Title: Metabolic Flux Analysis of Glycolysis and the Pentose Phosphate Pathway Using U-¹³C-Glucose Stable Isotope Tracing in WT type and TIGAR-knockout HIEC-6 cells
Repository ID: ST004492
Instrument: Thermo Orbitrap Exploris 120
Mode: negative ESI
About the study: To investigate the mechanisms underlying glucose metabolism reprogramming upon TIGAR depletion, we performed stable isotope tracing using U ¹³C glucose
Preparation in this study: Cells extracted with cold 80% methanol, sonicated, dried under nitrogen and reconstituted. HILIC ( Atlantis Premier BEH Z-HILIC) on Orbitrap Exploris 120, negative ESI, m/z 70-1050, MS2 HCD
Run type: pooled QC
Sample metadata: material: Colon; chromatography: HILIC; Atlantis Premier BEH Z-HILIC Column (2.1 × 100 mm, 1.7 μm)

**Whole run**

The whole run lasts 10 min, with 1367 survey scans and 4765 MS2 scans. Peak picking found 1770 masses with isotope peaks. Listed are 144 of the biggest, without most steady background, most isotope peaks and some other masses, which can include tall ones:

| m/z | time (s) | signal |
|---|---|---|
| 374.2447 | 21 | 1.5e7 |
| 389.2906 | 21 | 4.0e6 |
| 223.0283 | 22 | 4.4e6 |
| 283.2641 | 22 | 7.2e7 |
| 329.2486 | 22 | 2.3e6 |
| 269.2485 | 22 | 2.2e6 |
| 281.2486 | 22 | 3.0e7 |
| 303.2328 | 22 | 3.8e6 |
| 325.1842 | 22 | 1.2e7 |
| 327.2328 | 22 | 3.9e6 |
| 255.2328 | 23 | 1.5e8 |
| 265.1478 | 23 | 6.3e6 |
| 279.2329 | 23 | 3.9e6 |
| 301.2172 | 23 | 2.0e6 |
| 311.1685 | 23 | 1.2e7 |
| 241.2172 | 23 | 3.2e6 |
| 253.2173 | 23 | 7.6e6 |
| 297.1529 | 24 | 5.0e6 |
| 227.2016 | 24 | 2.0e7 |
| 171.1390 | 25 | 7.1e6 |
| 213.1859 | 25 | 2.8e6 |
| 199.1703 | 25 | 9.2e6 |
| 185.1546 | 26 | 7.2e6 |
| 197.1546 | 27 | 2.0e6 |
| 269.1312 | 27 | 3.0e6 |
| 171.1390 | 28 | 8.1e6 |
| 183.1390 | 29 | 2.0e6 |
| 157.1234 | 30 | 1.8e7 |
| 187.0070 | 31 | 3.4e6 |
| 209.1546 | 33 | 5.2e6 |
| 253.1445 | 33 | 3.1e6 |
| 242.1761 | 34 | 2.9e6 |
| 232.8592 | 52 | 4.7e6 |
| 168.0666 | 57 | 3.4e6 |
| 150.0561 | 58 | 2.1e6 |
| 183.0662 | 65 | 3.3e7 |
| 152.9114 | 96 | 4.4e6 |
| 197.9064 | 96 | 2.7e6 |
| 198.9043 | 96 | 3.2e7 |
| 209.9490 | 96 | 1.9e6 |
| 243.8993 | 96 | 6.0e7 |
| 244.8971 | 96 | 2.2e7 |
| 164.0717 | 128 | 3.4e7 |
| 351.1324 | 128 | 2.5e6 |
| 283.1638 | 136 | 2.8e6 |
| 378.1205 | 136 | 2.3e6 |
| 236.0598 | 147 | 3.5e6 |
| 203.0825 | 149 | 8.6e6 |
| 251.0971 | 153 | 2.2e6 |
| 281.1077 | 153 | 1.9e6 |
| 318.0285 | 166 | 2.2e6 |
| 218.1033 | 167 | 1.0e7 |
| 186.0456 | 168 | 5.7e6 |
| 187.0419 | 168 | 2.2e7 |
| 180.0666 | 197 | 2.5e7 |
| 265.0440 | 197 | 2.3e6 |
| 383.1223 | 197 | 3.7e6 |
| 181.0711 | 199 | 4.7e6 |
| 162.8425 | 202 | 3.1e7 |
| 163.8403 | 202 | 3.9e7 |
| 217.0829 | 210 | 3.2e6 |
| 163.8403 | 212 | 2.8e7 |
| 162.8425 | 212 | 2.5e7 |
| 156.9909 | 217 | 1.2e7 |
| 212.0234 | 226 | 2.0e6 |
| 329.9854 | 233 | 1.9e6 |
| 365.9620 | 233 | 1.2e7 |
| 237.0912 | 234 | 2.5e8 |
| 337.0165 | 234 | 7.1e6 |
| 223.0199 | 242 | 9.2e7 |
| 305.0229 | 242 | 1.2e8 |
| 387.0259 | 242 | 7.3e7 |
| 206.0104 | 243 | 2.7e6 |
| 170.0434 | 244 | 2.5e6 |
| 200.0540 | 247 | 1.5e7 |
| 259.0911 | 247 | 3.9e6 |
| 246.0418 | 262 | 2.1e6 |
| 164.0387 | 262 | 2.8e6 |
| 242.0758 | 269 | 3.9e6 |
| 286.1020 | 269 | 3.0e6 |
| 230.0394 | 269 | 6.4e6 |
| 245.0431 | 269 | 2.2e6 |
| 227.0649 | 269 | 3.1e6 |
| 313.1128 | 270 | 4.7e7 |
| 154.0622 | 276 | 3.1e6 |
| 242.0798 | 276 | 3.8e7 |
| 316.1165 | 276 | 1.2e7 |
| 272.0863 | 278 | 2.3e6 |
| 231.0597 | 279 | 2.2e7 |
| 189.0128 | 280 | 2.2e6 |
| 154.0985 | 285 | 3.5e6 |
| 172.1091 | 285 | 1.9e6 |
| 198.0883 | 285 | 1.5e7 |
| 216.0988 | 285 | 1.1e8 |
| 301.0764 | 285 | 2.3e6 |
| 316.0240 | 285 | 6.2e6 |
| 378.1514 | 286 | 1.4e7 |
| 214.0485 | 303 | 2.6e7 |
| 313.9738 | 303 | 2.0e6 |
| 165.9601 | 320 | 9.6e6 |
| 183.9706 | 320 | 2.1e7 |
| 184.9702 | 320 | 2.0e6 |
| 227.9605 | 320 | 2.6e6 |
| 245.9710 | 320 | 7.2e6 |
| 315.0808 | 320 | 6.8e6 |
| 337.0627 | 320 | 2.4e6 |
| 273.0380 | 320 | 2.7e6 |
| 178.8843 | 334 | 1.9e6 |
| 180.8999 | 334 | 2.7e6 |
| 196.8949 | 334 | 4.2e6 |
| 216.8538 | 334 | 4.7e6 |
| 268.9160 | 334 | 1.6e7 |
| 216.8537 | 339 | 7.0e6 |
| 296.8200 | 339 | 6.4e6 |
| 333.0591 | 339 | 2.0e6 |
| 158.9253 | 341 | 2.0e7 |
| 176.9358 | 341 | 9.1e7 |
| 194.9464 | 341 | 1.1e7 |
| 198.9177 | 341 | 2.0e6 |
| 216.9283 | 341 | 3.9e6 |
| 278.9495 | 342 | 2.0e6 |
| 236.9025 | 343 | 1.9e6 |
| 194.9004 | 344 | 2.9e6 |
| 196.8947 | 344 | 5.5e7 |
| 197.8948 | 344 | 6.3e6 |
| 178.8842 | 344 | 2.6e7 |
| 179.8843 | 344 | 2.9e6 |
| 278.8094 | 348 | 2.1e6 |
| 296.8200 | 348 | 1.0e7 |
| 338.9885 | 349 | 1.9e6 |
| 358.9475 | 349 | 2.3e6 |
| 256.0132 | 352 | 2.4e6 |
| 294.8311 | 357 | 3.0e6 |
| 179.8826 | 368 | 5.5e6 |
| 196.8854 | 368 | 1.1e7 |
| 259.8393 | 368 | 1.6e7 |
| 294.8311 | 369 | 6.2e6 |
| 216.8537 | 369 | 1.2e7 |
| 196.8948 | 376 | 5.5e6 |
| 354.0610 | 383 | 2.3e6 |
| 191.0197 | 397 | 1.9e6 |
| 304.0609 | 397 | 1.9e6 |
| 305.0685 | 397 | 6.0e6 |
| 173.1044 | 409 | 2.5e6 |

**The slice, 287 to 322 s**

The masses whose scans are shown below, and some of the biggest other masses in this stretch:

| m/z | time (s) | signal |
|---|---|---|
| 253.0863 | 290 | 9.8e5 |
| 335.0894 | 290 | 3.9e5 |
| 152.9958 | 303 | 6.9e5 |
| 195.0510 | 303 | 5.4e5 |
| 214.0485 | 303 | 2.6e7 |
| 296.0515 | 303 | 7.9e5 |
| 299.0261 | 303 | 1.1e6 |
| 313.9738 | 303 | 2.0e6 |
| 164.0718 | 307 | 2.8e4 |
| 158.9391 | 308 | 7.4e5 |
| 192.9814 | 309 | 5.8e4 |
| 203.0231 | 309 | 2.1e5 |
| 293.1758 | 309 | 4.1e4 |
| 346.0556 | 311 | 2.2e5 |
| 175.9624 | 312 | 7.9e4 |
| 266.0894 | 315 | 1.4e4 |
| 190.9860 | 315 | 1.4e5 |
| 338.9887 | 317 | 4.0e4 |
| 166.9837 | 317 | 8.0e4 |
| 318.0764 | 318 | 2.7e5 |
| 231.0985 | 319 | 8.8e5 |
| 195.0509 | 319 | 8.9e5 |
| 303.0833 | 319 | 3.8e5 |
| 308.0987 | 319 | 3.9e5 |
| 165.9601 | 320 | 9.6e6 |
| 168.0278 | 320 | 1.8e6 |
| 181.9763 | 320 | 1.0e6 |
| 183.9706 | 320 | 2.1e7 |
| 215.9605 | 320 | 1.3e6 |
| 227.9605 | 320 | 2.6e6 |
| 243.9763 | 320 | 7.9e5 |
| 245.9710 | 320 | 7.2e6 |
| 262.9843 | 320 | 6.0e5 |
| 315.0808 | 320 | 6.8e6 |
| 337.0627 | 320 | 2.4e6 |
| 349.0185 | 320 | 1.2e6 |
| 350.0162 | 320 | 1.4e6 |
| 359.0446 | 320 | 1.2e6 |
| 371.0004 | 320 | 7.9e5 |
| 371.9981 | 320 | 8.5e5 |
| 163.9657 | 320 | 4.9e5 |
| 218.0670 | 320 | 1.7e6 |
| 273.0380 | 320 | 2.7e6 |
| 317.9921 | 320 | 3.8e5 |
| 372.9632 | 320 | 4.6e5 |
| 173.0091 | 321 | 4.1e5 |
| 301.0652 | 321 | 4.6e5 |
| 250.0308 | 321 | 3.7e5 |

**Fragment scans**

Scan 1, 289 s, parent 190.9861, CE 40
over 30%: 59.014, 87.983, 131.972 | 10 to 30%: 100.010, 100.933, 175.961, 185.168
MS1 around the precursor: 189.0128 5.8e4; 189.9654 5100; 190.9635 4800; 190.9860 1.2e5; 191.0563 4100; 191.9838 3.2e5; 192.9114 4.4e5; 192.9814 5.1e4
Likely inorganic or metal-containing ion.

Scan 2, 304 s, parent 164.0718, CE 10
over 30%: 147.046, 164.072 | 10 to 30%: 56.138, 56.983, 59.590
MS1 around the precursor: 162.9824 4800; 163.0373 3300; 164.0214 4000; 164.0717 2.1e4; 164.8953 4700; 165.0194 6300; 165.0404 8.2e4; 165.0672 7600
Ion formula C9H10NO2-; adduct and structure open. A better scan would help confirm this.

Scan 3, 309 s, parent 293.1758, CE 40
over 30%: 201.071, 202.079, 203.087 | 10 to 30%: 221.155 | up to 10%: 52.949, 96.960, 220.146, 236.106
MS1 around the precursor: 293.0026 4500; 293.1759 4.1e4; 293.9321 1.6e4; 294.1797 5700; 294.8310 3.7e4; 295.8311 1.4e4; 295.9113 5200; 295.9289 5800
Ion formula probably C17H25O4-. Much of the strong signal is not assigned to this ion.

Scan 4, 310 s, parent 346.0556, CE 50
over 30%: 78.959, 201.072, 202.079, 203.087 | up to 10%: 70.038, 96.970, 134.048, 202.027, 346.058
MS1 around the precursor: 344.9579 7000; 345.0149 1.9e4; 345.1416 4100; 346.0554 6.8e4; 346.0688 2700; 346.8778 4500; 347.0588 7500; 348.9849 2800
Ion formula probably C10H13N5O7P-. Much of the strong signal is not assigned to this ion.

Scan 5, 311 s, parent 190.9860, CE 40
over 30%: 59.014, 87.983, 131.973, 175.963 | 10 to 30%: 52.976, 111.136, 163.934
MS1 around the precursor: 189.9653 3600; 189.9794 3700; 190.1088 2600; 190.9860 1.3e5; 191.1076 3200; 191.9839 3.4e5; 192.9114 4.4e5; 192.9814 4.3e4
Likely inorganic or metal-containing ion.

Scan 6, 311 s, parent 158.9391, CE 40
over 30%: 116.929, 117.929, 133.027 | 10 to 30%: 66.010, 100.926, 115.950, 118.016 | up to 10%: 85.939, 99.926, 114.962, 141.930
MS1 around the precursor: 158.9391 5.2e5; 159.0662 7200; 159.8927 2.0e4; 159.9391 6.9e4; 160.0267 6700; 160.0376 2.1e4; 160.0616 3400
Likely inorganic or metal-containing ion.

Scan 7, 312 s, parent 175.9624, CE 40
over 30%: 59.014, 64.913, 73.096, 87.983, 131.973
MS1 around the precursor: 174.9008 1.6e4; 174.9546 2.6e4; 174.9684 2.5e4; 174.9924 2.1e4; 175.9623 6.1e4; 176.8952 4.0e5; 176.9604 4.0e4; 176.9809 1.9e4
Likely inorganic or metal-containing ion.

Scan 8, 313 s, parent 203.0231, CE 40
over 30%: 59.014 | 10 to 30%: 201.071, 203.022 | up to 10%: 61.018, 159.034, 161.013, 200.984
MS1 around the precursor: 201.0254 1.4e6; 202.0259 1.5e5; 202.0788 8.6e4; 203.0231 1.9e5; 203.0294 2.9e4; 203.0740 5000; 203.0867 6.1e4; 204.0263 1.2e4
Candidate ion formulas, none certain: C4H11O7S- 0.13.

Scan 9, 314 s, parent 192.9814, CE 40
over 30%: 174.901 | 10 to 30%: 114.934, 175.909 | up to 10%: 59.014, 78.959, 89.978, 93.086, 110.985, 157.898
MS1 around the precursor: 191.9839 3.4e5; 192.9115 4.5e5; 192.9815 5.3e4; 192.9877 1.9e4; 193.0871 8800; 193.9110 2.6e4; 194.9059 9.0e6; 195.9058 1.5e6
Likely inorganic or metal-containing ion. The spectrum may be mixed.

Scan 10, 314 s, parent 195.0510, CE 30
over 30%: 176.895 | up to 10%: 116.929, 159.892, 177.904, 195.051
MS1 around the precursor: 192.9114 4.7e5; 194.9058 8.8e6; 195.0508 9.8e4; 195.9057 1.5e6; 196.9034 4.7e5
Ion formula probably C6H11O7-. The spectrum may be mixed.

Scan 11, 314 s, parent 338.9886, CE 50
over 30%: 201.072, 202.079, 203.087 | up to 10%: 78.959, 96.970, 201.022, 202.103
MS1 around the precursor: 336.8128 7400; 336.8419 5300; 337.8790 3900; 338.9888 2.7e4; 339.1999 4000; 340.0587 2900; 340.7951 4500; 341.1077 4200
Ion formula probably C6H13O12P2-. Much of the strong signal is not assigned to this ion.

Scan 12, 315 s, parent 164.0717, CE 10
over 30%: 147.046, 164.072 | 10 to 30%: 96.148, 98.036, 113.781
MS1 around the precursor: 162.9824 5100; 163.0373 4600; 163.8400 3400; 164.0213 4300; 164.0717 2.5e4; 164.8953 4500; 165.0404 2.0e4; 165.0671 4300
Ion formula C9H10NO2-; adduct and structure open. A better scan would help confirm this.

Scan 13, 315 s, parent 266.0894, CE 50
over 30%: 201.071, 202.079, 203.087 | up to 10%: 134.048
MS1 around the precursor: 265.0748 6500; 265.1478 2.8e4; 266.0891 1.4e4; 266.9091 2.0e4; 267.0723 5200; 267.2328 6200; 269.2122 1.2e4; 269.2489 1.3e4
Ion formula probably C10H12N5O4-. Much of the strong signal is not assigned to this ion.

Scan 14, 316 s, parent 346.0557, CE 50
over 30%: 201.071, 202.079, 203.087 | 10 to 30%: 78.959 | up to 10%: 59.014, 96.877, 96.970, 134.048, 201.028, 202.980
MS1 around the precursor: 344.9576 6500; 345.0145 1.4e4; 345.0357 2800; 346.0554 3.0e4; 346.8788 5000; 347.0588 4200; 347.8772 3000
Ion formula probably C10H13N5O7P-. Much of the strong signal is not assigned to this ion.

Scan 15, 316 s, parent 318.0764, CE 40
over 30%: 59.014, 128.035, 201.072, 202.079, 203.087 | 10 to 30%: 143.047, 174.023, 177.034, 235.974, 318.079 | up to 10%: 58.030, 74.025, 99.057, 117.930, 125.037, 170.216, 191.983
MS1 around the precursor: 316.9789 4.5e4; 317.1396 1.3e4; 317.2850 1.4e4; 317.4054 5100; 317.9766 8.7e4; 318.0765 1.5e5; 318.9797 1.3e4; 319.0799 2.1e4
Candidate ion formulas, none certain: C19H12NO4- 0.12.

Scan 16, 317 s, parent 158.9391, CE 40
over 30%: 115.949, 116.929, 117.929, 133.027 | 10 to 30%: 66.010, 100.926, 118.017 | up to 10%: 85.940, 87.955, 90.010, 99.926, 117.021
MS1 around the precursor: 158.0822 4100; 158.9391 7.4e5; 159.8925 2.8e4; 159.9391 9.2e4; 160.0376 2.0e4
Likely inorganic or metal-containing ion.

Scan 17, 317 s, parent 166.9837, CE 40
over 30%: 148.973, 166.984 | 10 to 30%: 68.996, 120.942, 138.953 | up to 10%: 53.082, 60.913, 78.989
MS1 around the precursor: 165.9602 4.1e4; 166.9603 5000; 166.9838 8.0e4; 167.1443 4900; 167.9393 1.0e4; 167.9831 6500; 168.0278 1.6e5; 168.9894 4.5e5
Neutral losses: H2O to 148.973, C2H4 to 138.953, C2H6O to 120.942. Candidate ion formulas, none certain: C4H7O3S2- 0.24.

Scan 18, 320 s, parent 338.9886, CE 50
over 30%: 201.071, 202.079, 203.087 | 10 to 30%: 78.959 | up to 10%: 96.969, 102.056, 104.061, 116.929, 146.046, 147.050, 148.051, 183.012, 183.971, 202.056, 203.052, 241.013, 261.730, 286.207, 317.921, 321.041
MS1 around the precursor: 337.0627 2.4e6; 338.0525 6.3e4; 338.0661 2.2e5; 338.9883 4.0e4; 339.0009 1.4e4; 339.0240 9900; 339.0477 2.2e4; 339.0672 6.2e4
Ion formula probably C6H13O12P2-. Much of the strong signal is not assigned to this ion. The spectrum may be mixed.

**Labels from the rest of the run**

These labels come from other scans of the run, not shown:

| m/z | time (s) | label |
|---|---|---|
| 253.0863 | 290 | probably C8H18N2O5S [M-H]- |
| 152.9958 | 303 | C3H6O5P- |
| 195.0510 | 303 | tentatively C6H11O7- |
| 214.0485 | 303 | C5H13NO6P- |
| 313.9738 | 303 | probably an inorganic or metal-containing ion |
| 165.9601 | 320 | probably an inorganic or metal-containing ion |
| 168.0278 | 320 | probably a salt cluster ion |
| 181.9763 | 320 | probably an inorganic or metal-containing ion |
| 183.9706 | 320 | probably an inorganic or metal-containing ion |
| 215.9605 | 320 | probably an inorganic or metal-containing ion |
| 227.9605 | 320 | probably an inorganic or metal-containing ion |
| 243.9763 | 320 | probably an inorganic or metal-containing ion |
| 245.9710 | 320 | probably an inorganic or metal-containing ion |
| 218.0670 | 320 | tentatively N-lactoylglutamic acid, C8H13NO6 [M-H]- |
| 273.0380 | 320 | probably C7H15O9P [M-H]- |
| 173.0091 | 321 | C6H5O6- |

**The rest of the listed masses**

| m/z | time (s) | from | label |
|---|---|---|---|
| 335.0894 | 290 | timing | probably [M-H+CH3COONa]- of the molecule that gives 253.0863 (C8H18N2O5S) |
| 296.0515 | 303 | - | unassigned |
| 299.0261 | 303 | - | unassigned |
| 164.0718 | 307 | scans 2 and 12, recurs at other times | probably C9H10NO2- (perhaps background, or a peak's tail) |
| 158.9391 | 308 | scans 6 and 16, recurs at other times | probably an inorganic or metal-containing ion (perhaps background, or a peak's tail) |
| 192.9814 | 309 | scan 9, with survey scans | probably an isotope peak of 190.9860 |
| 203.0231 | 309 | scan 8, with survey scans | probably an isotope peak of 201.0254 |
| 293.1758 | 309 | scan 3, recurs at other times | tentatively C17H25O4- (the spectrum may be mixed) (perhaps background, or a peak's tail) |
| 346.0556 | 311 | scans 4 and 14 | tentatively C10H13N5O7P- (the spectrum may be mixed) |
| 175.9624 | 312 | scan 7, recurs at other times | probably an inorganic or metal-containing ion (perhaps background, or a peak's tail) |
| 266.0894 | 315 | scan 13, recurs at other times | tentatively C10H12N5O4- (the spectrum may be mixed) (perhaps background, or a peak's tail) |
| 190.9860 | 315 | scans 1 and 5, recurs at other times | probably an inorganic or metal-containing ion (perhaps background, or a peak's tail) |
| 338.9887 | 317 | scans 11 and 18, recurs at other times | tentatively C6H13O12P2- (the spectrum may be mixed) (perhaps background, or a peak's tail) |
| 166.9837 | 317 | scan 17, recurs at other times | unassigned (perhaps background, or a peak's tail) |
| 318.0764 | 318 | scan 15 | unassigned |
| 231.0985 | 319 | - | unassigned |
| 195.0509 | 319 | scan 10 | tentatively C6H11O7- (the spectrum may be mixed) |
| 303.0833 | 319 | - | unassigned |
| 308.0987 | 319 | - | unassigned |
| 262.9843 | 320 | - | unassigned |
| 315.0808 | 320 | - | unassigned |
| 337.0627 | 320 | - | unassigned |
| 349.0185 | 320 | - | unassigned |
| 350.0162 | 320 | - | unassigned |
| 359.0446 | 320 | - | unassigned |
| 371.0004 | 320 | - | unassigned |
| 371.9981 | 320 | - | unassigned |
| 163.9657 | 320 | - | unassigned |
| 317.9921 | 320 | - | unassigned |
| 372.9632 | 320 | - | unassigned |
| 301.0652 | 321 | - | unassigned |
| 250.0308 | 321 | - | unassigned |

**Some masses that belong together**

- At 290 s, 2 masses probably come from one molecule, C8H18N2O5S: 253.0863 [M-H]- and 335.0894 [M-H+CH3COONa]-.